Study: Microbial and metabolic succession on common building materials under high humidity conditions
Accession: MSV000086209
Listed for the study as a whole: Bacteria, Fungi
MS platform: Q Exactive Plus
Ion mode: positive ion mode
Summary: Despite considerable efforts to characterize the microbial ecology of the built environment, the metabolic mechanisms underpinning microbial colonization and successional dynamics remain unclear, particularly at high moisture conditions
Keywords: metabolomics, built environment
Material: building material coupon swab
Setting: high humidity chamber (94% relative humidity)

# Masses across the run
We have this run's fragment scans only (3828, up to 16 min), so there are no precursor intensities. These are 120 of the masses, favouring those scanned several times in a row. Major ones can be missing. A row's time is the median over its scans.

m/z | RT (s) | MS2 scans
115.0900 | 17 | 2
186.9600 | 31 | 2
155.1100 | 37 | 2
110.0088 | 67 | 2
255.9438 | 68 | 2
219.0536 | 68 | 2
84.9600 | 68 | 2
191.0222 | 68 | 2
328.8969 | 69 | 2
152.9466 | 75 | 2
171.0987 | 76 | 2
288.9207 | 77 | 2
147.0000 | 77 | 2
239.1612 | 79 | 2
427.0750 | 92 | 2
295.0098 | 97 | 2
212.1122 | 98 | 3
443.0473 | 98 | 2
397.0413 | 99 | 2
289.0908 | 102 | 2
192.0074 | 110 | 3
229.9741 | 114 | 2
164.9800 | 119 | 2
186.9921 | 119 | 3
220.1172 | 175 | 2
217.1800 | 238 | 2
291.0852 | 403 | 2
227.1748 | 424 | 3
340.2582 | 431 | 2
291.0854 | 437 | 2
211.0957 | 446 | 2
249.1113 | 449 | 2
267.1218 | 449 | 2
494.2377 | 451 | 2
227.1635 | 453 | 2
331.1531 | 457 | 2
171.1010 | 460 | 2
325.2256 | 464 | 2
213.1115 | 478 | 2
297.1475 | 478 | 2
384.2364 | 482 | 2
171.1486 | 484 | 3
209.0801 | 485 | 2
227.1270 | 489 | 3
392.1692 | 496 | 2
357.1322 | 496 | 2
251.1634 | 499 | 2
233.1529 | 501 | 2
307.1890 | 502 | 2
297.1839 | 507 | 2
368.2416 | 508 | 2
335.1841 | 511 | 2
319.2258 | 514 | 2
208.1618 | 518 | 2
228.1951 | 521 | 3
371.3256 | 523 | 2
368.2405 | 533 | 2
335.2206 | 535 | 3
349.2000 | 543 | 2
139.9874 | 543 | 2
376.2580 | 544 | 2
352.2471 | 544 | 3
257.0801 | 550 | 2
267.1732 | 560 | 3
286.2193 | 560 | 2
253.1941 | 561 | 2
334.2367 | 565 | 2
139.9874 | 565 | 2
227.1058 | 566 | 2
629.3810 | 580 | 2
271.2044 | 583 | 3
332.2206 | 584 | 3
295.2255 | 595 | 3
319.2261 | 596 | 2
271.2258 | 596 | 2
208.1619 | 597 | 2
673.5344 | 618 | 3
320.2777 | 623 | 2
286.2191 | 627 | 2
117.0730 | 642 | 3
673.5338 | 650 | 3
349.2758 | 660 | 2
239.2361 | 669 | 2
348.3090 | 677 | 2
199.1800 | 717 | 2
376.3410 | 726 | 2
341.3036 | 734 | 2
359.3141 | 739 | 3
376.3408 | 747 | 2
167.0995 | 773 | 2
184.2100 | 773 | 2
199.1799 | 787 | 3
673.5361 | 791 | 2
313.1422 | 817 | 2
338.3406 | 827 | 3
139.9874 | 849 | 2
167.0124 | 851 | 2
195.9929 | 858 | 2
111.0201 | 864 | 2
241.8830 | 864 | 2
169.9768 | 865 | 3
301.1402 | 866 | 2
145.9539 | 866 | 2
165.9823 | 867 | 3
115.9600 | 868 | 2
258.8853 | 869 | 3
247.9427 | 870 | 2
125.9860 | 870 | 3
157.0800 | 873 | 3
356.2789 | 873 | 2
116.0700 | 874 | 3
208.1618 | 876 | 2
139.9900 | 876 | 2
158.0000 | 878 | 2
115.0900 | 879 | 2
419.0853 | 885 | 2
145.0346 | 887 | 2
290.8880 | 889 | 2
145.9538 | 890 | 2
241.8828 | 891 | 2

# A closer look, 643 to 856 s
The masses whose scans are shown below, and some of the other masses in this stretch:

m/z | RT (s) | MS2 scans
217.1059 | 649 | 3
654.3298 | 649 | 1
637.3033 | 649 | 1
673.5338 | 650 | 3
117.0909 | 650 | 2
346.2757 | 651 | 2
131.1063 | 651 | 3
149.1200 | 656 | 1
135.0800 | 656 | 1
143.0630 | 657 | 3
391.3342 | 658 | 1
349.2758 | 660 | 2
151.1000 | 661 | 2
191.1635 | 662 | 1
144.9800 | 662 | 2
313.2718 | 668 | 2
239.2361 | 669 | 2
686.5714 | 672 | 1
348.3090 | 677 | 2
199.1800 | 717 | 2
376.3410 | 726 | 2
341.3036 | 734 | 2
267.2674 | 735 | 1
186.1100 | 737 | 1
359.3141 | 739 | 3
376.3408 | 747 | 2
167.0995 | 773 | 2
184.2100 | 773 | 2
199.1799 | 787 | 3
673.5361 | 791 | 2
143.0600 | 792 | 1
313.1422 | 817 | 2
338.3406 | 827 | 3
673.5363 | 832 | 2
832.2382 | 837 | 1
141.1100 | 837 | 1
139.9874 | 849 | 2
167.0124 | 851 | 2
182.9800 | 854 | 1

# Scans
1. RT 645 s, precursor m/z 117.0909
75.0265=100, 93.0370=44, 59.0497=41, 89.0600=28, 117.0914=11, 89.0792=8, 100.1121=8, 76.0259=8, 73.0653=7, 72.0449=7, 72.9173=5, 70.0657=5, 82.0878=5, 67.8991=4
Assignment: Composition C6H13O2+; not identified further. This scan alone may not settle the call. Much of the strong signal is not assigned to this ion.

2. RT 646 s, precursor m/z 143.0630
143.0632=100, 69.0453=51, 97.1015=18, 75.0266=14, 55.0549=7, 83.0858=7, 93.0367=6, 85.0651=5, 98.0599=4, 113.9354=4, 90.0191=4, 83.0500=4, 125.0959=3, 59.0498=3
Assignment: Ion C6H11N2S+, likely [M+H]+ of C6H10N2S; structure open. This scan alone may not settle the call. Confidence 0.81.
Possible structures for C6H10N2S [M+H]+ (probability): 3-imidazol-1-ylpropane-1-thiol, SCCCn1ccnc1 (30%) | none of these (70%)
Peaks: 55.0549: C4H7+ (C2H4N2S lost) | 69.0453: C3H5N2+ (C3H6S lost) | 75.0266: C3H7S+ (C3H4N2 lost) | 83.0858: C6H11+ (N2S lost) | 143.0632: C6H11N2S+ (precursor)

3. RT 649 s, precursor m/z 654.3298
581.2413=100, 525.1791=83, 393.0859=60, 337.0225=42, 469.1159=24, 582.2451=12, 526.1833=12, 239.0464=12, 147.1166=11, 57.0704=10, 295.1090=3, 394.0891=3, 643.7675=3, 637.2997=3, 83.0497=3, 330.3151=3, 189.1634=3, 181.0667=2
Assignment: [M+NH4]+ of C33H50O8P2, probably CC(C)(C)c1ccc(OP2(=O)OCC3(CO2)COP(=O)(Oc2ccc(C(C)(C)C)cc2C(C)(C)C)OC3)c(C(C)(C)C)c1. Confidence 0.71. Likely class: Organic phosphoric acids and derivatives.
Possible structures for C33H50O8P2 [M+NH4]+ (probability): CC(C)(C)c1ccc(OP2(=O)OCC3(CO2)COP(=O)(Oc2ccc(C(C)(C)C)cc2C(C)(C)C)OC3)c(C(C)(C)C)c1 (71%) | none of these (29%)
Peaks: 57.0704: C4H9+ from *C(C)(C)C | 147.1166: C11H15+ | 239.0464: C11H12O4P+ | 337.0225: C11H15O8P2+ | 393.0859: C15H23O8P2+ | 469.1159: C21H27O8P2+ | 525.1791: C25H35O8P2+ | 581.2413: C29H43O8P2+ (C4H11N lost)

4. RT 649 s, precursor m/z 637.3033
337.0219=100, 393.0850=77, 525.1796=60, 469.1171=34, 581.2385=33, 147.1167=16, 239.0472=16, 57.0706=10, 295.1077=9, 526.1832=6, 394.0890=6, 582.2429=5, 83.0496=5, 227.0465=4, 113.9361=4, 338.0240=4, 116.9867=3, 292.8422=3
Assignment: Appears at about the same time as scan 3, and the two masses fit one molecule, C33H50O8P2, as [M+NH4]+ there and [M+H]+ here. [M+H]+ of C33H50O8P2; best candidate, uncertain: CC(C)(C)c1ccc(OP2(=O)OCC3(CO2)COP(=O)(Oc2ccc(C(C)(C)C)cc2C(C)(C)C)OC3)c(C(C)(C)C)c1. Confidence 0.64.
Possible structures for C33H50O8P2 [M+H]+ (probability): CC(C)(C)c1ccc(OP2(=O)OCC3(CO2)COP(=O)(Oc2ccc(C(C)(C)C)cc2C(C)(C)C)OC3)c(C(C)(C)C)c1 (64%) | none of these (36%)
Peaks: 57.0706: C4H9+ | 83.0496: C5H7O+ | 147.1167: C11H15+ | 393.0850: C15H23O8P2+ | 469.1171: C21H27O8P2+ | 525.1796: C25H35O8P2+ | 581.2385: C29H43O8P2+ (C4H8 lost)

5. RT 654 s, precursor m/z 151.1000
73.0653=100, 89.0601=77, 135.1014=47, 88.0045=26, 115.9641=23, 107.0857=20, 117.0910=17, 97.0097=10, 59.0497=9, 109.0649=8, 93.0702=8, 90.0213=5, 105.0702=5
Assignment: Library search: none. No confident formula. Small ions: 107.0857 C8H11+, 93.0702 C7H9+.

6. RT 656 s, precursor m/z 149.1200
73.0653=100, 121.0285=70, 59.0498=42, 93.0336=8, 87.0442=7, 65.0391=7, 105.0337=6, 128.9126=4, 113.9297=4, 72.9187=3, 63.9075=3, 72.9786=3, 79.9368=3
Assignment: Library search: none. No confident formula.

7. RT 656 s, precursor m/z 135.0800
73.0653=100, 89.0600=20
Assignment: Composition C9H11O+; not identified further.

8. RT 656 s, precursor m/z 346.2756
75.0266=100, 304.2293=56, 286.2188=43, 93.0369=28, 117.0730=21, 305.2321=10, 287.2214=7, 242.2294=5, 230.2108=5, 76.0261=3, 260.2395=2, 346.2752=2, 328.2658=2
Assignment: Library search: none. Ranked ion formulas (unconfirmed): C19H40NO2S+, score 0.15. Neutral losses: C3H6 to 304.2293.

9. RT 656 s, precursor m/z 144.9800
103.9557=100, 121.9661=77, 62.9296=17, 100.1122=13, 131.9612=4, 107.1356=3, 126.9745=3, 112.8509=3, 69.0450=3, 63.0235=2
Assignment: Likely inorganic or metal-containing ion. Confidence 0.80.

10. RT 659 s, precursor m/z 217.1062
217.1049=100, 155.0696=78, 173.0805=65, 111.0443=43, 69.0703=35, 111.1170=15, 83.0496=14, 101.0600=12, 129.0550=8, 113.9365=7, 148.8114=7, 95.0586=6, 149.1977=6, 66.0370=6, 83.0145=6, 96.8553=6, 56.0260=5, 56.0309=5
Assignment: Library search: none. Ranked ion formulas (unconfirmed): C10H17O5+, score 0.82. If right, neutral C10H16O5, [M+H]+. If C10H17O5+: fragments: 173.0805 C8H13O4+, 155.0696 C8H11O3+, 129.0550 C6H9O3+, 111.1170 C8H15+, 111.0443 C6H7O2+, 101.0600 C5H9O2+, 83.0496 C5H7O+, 69.0703 C5H9+.

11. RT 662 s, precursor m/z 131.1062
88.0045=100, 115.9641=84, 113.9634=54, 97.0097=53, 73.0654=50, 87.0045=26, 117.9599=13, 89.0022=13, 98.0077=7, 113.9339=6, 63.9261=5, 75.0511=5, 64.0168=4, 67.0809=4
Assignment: Ion C7H15O2+, likely [M+H]+ of C7H14O2; structure open. Much of the strong signal is not assigned to this ion.

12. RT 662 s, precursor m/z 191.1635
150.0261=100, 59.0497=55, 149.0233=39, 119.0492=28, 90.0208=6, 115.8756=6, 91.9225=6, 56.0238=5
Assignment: Tentative composition C10H23O3+. Much of the strong signal is not assigned to this ion.

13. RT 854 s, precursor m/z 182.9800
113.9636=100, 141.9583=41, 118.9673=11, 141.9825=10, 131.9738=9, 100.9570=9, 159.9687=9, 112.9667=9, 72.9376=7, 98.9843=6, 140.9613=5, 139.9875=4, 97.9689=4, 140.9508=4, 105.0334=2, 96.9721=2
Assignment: Likely inorganic or metal-containing ion. Confidence 0.80.

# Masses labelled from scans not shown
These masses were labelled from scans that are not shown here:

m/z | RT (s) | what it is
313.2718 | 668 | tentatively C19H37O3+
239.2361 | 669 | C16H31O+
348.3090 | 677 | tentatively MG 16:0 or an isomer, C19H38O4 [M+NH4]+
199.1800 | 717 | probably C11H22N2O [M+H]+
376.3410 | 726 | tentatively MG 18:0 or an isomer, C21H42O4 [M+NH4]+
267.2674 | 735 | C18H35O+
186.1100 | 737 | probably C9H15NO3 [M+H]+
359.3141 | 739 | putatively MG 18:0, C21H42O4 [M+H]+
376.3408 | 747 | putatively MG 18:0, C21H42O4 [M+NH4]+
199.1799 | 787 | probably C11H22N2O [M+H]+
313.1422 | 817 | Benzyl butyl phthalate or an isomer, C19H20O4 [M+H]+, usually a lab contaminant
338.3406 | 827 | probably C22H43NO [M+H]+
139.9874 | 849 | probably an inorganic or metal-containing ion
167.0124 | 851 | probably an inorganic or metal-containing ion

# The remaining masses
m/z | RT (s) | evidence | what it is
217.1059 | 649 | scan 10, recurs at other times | unknown (perhaps background, or a peak's tail)
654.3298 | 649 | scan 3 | likely CC(C)(C)c1ccc(OP2(=O)OCC3(CO2)COP(=O)(Oc2ccc(C(C)(C)C)cc2C(C)(C)C)OC3)c(C(C)(C)C)c1, C33H50O8P2 [M+NH4]+, usually a lab contaminant
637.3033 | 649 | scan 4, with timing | probably [M+H]+ of the molecule that gives 654.3298 (C33H50O8P2), usually a lab contaminant
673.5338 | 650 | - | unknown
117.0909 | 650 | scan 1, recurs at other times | probably C6H13O2+ (the spectrum may be mixed) (perhaps background, or a peak's tail)
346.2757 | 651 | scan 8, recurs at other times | unknown (perhaps background, or a peak's tail)
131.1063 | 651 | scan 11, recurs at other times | probably C7H14O2 [M+H]+ (the spectrum may be mixed) (perhaps background, or a peak's tail)
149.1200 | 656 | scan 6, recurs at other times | unknown (perhaps background, or a peak's tail)
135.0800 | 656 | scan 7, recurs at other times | probably C9H11O+ (perhaps background, or a peak's tail)
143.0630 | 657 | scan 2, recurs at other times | probably C6H10N2S [M+H]+ (perhaps background, or a peak's tail)
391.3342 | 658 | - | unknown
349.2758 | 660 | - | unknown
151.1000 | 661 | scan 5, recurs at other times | unknown (perhaps background, or a peak's tail)
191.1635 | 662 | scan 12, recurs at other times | tentatively C10H23O3+ (the spectrum may be mixed) (perhaps background, or a peak's tail)
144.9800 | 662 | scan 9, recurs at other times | probably an inorganic or metal-containing ion (perhaps background, or a peak's tail)
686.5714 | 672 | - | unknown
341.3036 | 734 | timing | probably [M+H-H2O]+ of the molecule that gives 359.3141 (putatively MG 18:0)
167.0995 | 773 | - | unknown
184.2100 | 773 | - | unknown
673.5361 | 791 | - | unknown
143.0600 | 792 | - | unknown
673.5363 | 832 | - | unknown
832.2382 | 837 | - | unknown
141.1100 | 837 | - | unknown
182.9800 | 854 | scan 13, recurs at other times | probably an inorganic or metal-containing ion (perhaps background, or a peak's tail)

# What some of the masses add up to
- At 649 s, 2 masses probably come from one molecule, likely CC(C)(C)c1ccc(OP2(=O)OCC3(CO2)COP(=O)(Oc2ccc(C(C)(C)C)cc2C(C)(C)C)OC3)c(C(C)(C)C)c1 (C33H50O8P2), usually a lab contaminant: 654.3298 [M+NH4]+ and 637.3033 [M+H]+.
- At 739 s, 2 masses probably come from one molecule, putatively MG 18:0 (C21H42O4): 359.3141 [M+H]+ and 341.3036 [M+H-H2O]+.